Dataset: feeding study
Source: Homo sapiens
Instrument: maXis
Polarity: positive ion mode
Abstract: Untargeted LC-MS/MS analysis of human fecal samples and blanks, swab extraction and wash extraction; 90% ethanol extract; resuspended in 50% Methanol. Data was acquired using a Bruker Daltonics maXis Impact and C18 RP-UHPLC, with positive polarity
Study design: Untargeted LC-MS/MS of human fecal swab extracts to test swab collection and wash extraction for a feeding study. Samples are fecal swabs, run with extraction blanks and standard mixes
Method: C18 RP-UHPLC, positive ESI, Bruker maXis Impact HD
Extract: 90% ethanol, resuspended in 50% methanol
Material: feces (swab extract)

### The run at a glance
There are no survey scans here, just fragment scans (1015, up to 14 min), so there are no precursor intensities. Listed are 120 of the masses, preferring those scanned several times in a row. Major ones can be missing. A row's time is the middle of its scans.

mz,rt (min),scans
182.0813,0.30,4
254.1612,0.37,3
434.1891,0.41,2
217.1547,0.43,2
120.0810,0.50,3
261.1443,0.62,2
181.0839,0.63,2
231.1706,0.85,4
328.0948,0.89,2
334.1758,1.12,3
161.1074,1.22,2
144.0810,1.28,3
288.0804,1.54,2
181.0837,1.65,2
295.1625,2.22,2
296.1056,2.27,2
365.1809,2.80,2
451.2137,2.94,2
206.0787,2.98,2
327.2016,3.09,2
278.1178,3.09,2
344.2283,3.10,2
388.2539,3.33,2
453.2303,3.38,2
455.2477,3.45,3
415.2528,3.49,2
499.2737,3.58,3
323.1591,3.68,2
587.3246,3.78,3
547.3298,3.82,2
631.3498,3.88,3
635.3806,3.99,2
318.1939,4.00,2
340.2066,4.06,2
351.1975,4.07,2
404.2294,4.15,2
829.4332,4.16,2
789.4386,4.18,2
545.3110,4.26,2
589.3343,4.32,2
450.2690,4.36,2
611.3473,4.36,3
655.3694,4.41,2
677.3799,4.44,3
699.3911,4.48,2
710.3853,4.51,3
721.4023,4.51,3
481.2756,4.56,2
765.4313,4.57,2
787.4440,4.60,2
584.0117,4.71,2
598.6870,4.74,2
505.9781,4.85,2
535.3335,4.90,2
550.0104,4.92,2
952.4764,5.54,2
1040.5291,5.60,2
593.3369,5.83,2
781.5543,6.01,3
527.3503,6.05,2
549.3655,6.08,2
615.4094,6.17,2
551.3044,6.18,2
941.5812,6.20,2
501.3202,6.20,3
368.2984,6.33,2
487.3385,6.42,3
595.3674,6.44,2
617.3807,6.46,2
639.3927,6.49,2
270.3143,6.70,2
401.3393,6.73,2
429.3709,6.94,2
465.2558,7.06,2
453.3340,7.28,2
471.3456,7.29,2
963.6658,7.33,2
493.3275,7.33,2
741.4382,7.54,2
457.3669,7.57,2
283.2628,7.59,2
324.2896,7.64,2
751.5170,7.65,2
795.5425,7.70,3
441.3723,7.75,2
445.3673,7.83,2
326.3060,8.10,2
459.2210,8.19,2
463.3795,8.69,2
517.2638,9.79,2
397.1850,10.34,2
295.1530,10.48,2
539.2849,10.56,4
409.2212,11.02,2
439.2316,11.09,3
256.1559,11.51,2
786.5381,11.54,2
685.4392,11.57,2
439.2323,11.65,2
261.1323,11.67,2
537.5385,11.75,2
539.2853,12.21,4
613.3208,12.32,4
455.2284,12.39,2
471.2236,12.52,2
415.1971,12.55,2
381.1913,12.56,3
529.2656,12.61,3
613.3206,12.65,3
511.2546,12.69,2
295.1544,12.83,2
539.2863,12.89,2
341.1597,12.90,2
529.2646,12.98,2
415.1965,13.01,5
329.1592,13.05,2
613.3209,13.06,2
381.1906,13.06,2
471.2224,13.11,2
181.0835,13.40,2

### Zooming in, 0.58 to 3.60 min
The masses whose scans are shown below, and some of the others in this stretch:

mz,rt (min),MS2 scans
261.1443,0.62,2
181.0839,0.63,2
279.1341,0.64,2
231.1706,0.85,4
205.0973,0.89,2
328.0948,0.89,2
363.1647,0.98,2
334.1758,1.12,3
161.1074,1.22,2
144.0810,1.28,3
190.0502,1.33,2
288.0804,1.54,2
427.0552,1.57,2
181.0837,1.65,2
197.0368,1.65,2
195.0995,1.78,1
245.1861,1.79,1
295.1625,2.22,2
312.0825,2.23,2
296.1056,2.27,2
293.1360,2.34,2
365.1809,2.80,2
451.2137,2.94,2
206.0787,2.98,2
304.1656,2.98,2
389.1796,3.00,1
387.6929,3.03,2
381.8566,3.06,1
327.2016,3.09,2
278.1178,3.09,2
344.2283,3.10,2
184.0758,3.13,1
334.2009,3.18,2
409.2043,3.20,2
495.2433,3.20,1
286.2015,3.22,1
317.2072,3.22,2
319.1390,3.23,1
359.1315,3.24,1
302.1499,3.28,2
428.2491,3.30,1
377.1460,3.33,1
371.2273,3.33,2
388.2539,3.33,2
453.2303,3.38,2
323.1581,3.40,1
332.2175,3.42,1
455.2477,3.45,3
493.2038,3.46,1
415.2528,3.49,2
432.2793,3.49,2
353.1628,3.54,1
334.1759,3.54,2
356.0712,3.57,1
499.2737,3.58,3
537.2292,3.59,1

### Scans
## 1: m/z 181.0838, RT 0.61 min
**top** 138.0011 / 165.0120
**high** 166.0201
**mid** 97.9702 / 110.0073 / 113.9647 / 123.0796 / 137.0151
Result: Tentative composition C8H14NaO3+. Another ion of the same compound would help confirm this. Much of the strong signal is not assigned to this ion.

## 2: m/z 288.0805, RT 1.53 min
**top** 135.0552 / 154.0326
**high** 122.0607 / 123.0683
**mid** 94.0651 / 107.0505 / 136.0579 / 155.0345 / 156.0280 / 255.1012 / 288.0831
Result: [M+H]+ of C14H13N3O2S; a weak lead is Cc1c(CSc2nc3ccc(O)cc3[nH]2)[nH]ccc1=O or something close to it. Confidence 0.51. Class: Benzimidazoles.
Chance of each structure for C14H13N3O2S [M+H]+:
Cc1c(CSc2nc3ccc(O)cc3[nH]2)[nH]ccc1=O (0.43)
Cc1c(O)ccnc1CSc1nc2c(O)cccc2[nH]1 (in silico) (0.07)
something else (0.50)
Annotated peaks:
288.0831 C14H14N3O2S+ (precursor)
154.0326 C7H8NOS+
135.0552 C7H7N2O+
122.0607 C7H8NO+
107.0505 C7H7O+
94.0651 C6H8N+

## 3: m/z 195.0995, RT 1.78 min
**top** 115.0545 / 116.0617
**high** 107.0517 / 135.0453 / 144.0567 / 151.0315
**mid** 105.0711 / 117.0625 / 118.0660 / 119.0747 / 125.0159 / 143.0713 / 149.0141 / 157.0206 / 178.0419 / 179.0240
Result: Formula candidates: C11H15O3+ 0.28.

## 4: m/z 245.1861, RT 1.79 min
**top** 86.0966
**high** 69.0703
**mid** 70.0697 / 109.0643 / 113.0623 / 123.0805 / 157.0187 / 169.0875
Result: C12H25N2O3+; most likely C12H24N2O3 as [M+H]+. No structure assigned. Confidence 0.97. Class: Carboxylic acids and derivatives.
Chance of each structure for C12H24N2O3 [M+H]+:
Isoleucylisoleucine, CCC(C)C(N)C(=O)NC(C(=O)O)C(C)CC (0.06)
Leucylleucine, CC(C)CC(N)C(=O)NC(CC(C)C)C(=O)O (0.05)
H-Leu-Ile-OH, CCC(C)C(NC(=O)C(N)CC(C)C)C(=O)O (0.05)
H-Ile-Leu-OH, CCC(C)C(N)C(=O)NC(CC(C)C)C(=O)O (0.04)
something else (0.80)
Annotated peaks:
123.0805 C8H11O+
109.0643 C7H9O+
86.0966 C5H12N+
69.0703 C5H9+

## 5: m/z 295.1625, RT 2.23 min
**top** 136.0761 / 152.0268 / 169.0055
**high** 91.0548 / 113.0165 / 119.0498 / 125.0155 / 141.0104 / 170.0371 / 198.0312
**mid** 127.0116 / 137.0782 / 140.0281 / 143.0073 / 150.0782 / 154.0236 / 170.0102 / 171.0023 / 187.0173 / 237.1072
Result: Likely H-Tyr-Ile-OH, CCC(C)C(NC(=O)C(N)Cc1ccc(O)cc1)C(=O)O or a close isomer (C15H22N2O4, [M+H]+). Confidence 0.76. Class: Carboxylic acids and derivatives.
Annotated peaks:
143.0073 C4H3N2O4+
136.0761 C8H10NO+
119.0498 C8H7O+
91.0548 C7H7+

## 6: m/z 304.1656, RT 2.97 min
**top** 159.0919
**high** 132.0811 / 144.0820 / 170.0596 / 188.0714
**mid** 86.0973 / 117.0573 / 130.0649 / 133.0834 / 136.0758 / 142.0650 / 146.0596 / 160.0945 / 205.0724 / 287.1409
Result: Likely tryptophylvaline, CC(C)C(NC(=O)C(N)Cc1c[nH]c2ccccc12)C(=O)O or a close isomer (C16H21N3O3, [M+H]+). Confidence 0.71. Class: Carboxylic acids and derivatives.
Annotated peaks:
287.1409 C16H19N2O3+ (NH3 lost)
188.0714 C11H10NO2+
170.0596 C11H8NO+
159.0919 C10H11N2+
146.0596 C9H8NO+
144.0820 C10H10N+
142.0650 C10H8N+
136.0758 C8H10NO+
132.0811 C9H10N+
130.0649 C9H8N+
86.0973 C5H12N+

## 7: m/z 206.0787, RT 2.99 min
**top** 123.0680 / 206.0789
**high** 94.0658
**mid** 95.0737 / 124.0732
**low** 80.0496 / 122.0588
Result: C9H13NNaO3+; most likely C9H13NO3 as [M+Na]+. No structure assigned. Another ion of the same compound would help confirm this. Confidence 0.75.
Annotated peaks:
206.0789 C9H13NNaO3+ (precursor)
94.0658 C6H8N+
80.0496 C5H6N+

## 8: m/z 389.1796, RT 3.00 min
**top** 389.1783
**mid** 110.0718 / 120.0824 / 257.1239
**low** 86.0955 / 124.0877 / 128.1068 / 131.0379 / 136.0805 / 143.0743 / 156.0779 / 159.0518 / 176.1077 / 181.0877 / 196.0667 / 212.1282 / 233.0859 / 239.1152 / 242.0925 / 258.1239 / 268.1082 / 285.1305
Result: C19H25N4O5+; most likely C19H24N4O5 as [M+H]+. No structure assigned. A better scan would help confirm this. Confidence 0.87.
Annotated peaks:
389.1783 C19H25N4O5+ (precursor)
268.1082 C15H14N3O2+
258.1239 C14H16N3O2+
257.1239 C10H17N4O4+
242.0925 C13H12N3O2+
239.1152 C10H15N4O3+
233.0859 C7H13N4O5+
212.1282 C11H18NO3+
181.0877 C10H13O3+
176.1077 C11H14NO+
159.0518 C4H7N4O3+
156.0779 C6H10N3O2+
128.1068 C7H14NO+
124.0877 C6H10N3+
120.0824 C8H10N+
110.0718 C5H8N3+
86.0955 C5H12N+

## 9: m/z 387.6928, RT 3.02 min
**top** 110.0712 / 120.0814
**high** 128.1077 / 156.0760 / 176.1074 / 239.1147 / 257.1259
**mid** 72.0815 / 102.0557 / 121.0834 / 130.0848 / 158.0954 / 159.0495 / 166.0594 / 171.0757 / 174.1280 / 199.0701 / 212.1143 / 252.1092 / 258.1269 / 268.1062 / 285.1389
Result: By mass alone: 120.0814 C8H10N+, 102.0557 C4H8NO2+, 72.0815 C4H10N+. Often a marker: 120.0814 (phenylalanine immonium); isomers are possible.

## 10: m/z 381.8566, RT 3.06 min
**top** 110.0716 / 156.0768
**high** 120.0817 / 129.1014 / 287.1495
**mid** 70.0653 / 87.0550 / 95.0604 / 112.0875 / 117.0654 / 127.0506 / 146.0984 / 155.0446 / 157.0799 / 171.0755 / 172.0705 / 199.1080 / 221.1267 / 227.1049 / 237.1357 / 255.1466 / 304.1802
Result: By mass alone: 87.0550 C3H7N2O+, 70.0653 C4H8N+.

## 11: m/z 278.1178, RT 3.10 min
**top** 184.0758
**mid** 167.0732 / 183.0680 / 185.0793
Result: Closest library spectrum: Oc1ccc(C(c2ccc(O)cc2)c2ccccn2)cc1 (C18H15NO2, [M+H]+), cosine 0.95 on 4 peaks; too weak to name it.

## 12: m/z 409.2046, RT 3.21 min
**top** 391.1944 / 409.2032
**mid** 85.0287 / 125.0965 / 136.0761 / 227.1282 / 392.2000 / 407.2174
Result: Precursor loses H2O to 391.1944. By mass alone: 85.0287 C4H5O2+. Formula candidates: C23H26FN4O2+ 0.41.

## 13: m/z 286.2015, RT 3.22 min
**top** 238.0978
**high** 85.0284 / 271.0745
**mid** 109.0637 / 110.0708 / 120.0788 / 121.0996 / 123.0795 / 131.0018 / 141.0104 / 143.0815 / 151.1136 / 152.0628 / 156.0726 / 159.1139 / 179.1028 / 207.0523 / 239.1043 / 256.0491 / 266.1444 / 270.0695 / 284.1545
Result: Tentative composition C15H28NO4+. Much of the strong signal is not assigned to this ion.

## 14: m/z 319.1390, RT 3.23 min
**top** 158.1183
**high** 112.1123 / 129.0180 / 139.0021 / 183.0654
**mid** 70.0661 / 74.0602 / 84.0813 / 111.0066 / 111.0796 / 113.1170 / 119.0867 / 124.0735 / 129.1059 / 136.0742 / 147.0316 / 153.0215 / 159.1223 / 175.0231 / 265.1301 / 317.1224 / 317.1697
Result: By mass alone: 112.1123 C7H14N+, 84.0813 C5H10N+, 70.0661 C4H8N+. Formula candidates: C15H19N4O4+ 0.22.

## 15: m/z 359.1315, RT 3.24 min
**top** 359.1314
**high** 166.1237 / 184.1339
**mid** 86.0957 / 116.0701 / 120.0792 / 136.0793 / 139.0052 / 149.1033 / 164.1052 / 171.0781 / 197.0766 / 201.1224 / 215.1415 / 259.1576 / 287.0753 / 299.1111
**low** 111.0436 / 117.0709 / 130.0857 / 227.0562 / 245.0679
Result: Precursor loses C2H4O2 to 299.1111, C6H10O5 to 197.0766. By mass alone: 116.0701 C5H10NO2+, 86.0957 C5H12N+. Often a marker: 86.0957 (leucine or isoleucine immonium); isomers are possible.

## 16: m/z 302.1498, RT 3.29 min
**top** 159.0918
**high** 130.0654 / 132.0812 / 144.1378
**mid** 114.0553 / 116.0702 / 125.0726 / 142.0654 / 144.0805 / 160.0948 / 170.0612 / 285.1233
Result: Likely trp-pro, NC(Cc1c[nH]c2ccccc12)C(=O)N1CCCC1C(=O)O or a close isomer (C16H19N3O3, [M+H]+). Confidence 0.83. Class: Carboxylic acids and derivatives.
Annotated peaks:
285.1233 C16H17N2O3+ (NH3 lost)
170.0612 C11H8NO+
159.0918 C10H11N2+
144.0805 C10H10N+
142.0654 C10H8N+
132.0812 C9H10N+
130.0654 C9H8N+
125.0726 C6H9N2O+
116.0702 C5H10NO2+
114.0553 C5H8NO2+

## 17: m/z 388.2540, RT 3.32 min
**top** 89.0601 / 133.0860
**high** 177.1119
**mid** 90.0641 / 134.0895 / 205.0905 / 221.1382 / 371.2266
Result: Likely Octaethylene glycol, OCCOCCOCCOCCOCCOCCOCCOCCO (C16H34O9, [M+NH4]+). Confidence 0.88. Class: Organooxygen compounds.
Chance of each structure for C16H34O9 [M+NH4]+:
Octaethylene glycol, OCCOCCOCCOCCOCCOCCOCCOCCO (0.88)
something else (0.12)
Annotated peaks:
371.2266 C16H35O9+ (NH3 lost)
177.1119 C8H17O4+ (*CCOCCOCCOCCO)
133.0860 C6H13O3+ (*CCOCCOCCO)
89.0601 C4H9O2+ (*CCOCCO)

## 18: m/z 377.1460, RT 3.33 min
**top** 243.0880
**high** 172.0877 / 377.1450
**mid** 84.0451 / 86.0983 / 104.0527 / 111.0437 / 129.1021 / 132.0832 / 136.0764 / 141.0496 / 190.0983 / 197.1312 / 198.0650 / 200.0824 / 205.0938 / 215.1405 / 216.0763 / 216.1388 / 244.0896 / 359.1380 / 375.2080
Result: Likely Riboflavin, Cc1cc2nc3c(=O)[nH]c(=O)nc-3n(CC(O)C(O)C(O)CO)c2cc1C (C17H20N4O6, [M+H]+). Confidence 0.87. Class: Pteridines and derivatives.
Chance of each structure for C17H20N4O6 [M+H]+:
Riboflavin, Cc1cc2nc3c(=O)[nH]c(=O)nc-3n(CC(O)C(O)C(O)CO)c2cc1C (0.87)
something else (0.13)
Annotated peaks:
377.1450 C17H21N4O6+ (precursor)
359.1380 C17H19N4O5+ (H2O lost)
216.1388 C14H18NO+
216.0763 C11H10N3O2+
205.0938 C6H13N4O4+
200.0824 C11H10N3O+
198.0650 C11H8N3O+
197.1312 C15H17+
190.0983 C10H12N3O+
172.0877 C10H10N3+
141.0496 C2H9N2O5+
136.0764 C8H10NO+
129.1021 C6H13N2O+
111.0437 C6H7O2+
84.0451 C4H6NO+

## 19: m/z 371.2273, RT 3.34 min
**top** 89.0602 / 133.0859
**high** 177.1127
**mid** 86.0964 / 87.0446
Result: Appears at about the same time as scan 17, and the two masses fit one molecule, C16H34O9, as [M+NH4]+ there and [M+H]+ here. Likely Octaethylene glycol, OCCOCCOCCOCCOCCOCCOCCOCCO (C16H34O9, [M+H]+). Confidence 0.90.
Chance of each structure for C16H34O9 [M+H]+:
Octaethylene glycol, OCCOCCOCCOCCOCCOCCOCCOCCO (0.90)
something else (0.10)
Annotated peaks:
177.1127 C8H17O4+ (*CCOCCOCCOCCO)
133.0859 C6H13O3+ (*CCOCCOCCO)
89.0602 C4H9O2+ (*CCOCCO)
87.0446 C4H7O2+

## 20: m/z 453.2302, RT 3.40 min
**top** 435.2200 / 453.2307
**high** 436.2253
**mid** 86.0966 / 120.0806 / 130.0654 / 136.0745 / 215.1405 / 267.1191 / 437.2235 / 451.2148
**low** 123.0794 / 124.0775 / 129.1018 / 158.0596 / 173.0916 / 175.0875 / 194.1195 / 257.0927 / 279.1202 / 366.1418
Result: Precursor loses H2O to 435.2200. By mass alone: 124.0775 C7H10NO+, 86.0966 C5H12N+.

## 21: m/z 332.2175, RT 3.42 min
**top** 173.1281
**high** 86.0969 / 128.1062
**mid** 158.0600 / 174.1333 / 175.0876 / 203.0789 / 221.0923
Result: C15H30N3O5+; most likely C15H29N3O5 as [M+H]+. No structure assigned. A better scan would help confirm this. Confidence 0.74.
Chance of each structure for C15H29N3O5 [M+H]+:
Ser-Ile-Ile, CCC(C)C(NC(=O)C(NC(=O)C(N)CO)C(C)CC)C(=O)O (0.17)
Ser-Leu-Leu, CC(C)CC(NC(=O)C(CC(C)C)NC(=O)C(N)CO)C(=O)O (0.06)
Ser-Ile-Leu, CCC(C)C(NC(=O)C(N)CO)C(=O)NC(CC(C)C)C(=O)O (0.06)
Thr-Val-Leu, CC(C)CC(NC(=O)C(NC(=O)C(N)C(C)O)C(C)C)C(=O)O (0.05)
Thr-Val-Ile, CCC(C)C(NC(=O)C(NC(=O)C(N)C(C)O)C(C)C)C(=O)O (0.05)
something else (0.61)
Annotated peaks:
175.0876 C10H11N2O+
173.1281 C8H17N2O2+
158.0600 C10H8NO+
128.1062 C7H14NO+
86.0969 C5H12N+

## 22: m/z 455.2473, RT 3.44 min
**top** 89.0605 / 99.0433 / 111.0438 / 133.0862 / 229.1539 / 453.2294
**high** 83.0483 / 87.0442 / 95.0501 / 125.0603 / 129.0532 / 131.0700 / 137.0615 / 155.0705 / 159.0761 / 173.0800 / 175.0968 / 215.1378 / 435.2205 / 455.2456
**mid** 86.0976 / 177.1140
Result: By mass alone: 89.0605 C4H9O2+, 87.0442 C4H7O2+, 86.0976 C5H12N+. Often a marker: 89.0605 (polyethylene glycol unit); isomers are possible.

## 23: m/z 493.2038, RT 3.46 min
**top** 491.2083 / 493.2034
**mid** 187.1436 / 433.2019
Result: Tentative composition C20H38KO11+. Another ion of the same compound would help confirm this. Much of the strong signal is not assigned to this ion.

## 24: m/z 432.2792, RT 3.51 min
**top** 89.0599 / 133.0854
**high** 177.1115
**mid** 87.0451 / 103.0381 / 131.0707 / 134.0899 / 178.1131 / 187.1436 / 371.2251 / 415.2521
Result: Likely Nonaethylene glycol, OCCOCCOCCOCCOCCOCCOCCOCCOCCO (C18H38O10, [M+NH4]+). Confidence 0.85. Class: Organooxygen compounds.
Chance of each structure for C18H38O10 [M+NH4]+:
Nonaethylene glycol, OCCOCCOCCOCCOCCOCCOCCOCCOCCO (0.85)
something else (0.15)
Annotated peaks:
415.2521 C18H39O10+ (NH3 lost)
371.2251 C16H35O9+ (*OCCOCCOCCOCCOCCOCCOCCOCCO)
177.1115 C8H17O4+ (*CCOCCOCCOCCO)
133.0854 C6H13O3+ (*CCOCCOCCO)
131.0707 C6H11O3+
103.0381 C4H7O3+
89.0599 C4H9O2+ (*CCOCCO)
87.0451 C4H7O2+

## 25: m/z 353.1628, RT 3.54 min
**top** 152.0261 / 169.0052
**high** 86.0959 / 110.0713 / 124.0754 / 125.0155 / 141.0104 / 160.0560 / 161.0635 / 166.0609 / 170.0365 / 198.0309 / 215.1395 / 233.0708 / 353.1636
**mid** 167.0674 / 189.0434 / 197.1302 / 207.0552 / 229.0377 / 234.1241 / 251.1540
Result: Formula candidates: C16H22FN4O4+ 0.69. The first would be C16H21FN4O4 as [M+H]+. If C16H22FN4O4+: assigned product ions: 233.0708 C12H10FN2O2+, 229.0377 C7H6FN4O4+, 215.1395 C10H19N2O3+, 198.0309 C7H5FN3O3+, 160.0560 C10H7FN+, 141.0104 C5H2FN2O2+, 125.0155 C5H2FN2O+, 86.0959 C5H12N+.

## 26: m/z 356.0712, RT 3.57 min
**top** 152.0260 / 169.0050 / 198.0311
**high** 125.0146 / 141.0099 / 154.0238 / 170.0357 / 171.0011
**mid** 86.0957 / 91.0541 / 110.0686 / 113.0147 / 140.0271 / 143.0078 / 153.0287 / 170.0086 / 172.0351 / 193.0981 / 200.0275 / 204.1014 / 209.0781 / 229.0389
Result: Tentative composition C16H19ClNO4S+. Confidence 0.72. Class: Carboxylic acids and derivatives.
Annotated peaks:
204.1014 C12H14NO2+
198.0311 C9H9ClNO2+
170.0357 C8H9ClNO+
169.0050 C8H6ClO2+
152.0260 C8H7ClN+
141.0099 C7H6ClO+
140.0271 C7H7ClN+
125.0146 C7H6Cl+
113.0147 C6H6Cl+
91.0541 C7H7+
86.0957 C5H12N+

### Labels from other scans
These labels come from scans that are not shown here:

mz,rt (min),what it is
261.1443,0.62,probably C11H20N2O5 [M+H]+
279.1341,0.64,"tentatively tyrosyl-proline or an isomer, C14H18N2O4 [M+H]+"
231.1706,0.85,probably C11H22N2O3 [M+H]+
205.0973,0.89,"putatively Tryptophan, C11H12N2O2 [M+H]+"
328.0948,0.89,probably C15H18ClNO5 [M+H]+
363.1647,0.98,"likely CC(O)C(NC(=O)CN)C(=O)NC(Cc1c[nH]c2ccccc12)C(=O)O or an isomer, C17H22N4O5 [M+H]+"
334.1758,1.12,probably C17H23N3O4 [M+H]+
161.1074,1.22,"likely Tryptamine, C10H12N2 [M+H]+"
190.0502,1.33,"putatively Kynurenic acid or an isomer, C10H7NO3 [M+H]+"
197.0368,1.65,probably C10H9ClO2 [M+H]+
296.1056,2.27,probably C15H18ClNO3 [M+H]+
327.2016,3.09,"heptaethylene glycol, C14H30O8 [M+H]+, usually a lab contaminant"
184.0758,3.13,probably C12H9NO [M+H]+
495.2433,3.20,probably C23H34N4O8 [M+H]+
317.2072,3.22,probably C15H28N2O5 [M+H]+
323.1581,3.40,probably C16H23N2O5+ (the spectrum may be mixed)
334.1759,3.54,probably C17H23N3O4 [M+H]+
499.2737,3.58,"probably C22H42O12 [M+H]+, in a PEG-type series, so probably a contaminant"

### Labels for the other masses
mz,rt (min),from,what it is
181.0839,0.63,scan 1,tentatively C8H14NaO3+ (the spectrum may be mixed)
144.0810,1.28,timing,probably [M+H-NH3]+ of the molecule that gives 161.1074 (likely Tryptamine)
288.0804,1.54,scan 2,"tentatively Cc1c(CSc2nc3ccc(O)cc3[nH]2)[nH]ccc1=O or an isomer, C14H13N3O2S [M+H]+"
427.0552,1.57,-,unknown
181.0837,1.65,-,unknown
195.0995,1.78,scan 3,unknown
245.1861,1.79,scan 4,probably C12H24N2O3 [M+H]+
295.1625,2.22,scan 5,"likely H-Tyr-Ile-OH or an isomer, C15H22N2O4 [M+H]+"
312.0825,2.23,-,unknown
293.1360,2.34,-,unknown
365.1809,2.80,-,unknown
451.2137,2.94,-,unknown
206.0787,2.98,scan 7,probably C9H13NO3 [M+Na]+
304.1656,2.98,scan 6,"likely tryptophylvaline or an isomer, C16H21N3O3 [M+H]+"
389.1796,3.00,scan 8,probably C19H24N4O5 [M+H]+
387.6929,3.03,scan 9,unknown
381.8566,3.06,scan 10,unknown
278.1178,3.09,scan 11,unknown
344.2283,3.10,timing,"probably [M+NH4]+ of the molecule that gives 327.2016 (heptaethylene glycol), usually a lab contaminant"
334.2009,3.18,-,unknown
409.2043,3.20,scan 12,unknown
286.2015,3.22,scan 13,tentatively C15H28NO4+ (the spectrum may be mixed)
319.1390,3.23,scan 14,unknown
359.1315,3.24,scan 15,unknown
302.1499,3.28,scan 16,"likely trp-pro or an isomer, C16H19N3O3 [M+H]+"
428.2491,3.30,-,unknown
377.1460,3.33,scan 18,"likely Riboflavin, C17H20N4O6 [M+H]+"
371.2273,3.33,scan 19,"likely Octaethylene glycol, C16H34O9 [M+H]+, usually a lab contaminant"
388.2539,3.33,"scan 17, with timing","probably [M+NH4]+ of the molecule that gives 371.2273 (likely Octaethylene glycol), usually a lab contaminant"
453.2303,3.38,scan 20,unknown
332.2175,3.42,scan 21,probably C15H29N3O5 [M+H]+
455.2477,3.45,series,"probably a PEG-type polymer or detergent, one of a series with steps of C2H4O"
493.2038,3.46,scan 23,tentatively C20H38KO11+ (the spectrum may be mixed)
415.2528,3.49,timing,"probably [M+H]+ of the molecule that gives 432.2793 (likely Nonaethylene glycol), usually a lab contaminant"
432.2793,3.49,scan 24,"likely Nonaethylene glycol, C18H38O10 [M+NH4]+, usually a lab contaminant"
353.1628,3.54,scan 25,unknown
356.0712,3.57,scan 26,tentatively C16H19ClNO4S+
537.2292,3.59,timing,"probably [M+K]+ of the molecule that gives 499.2737 (C22H42O12), in a PEG-type series, so probably a contaminant"

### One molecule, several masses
- At 1.22 min, 2 masses probably come from one molecule, likely Tryptamine (C10H12N2): 161.1074 [M+H]+ and 144.0810 [M+H-NH3]+.
- At 3.09 min, 2 masses probably come from one molecule, heptaethylene glycol (C14H30O8), usually a lab contaminant: 327.2016 [M+H]+ and 344.2283 [M+NH4]+.
- At 3.33 min, 2 masses probably come from one molecule, likely Octaethylene glycol (C16H34O9), usually a lab contaminant: 371.2273 [M+H]+ and 388.2539 [M+NH4]+.
- At 3.49 min, 2 masses probably come from one molecule, likely Nonaethylene glycol (C18H38O10), usually a lab contaminant: 432.2793 [M+NH4]+ and 415.2528 [M+H]+.
- At 3.58 min, 2 masses probably come from one molecule, C22H42O12, in a PEG-type series, so probably a contaminant: 499.2737 [M+H]+ and 537.2292 [M+K]+.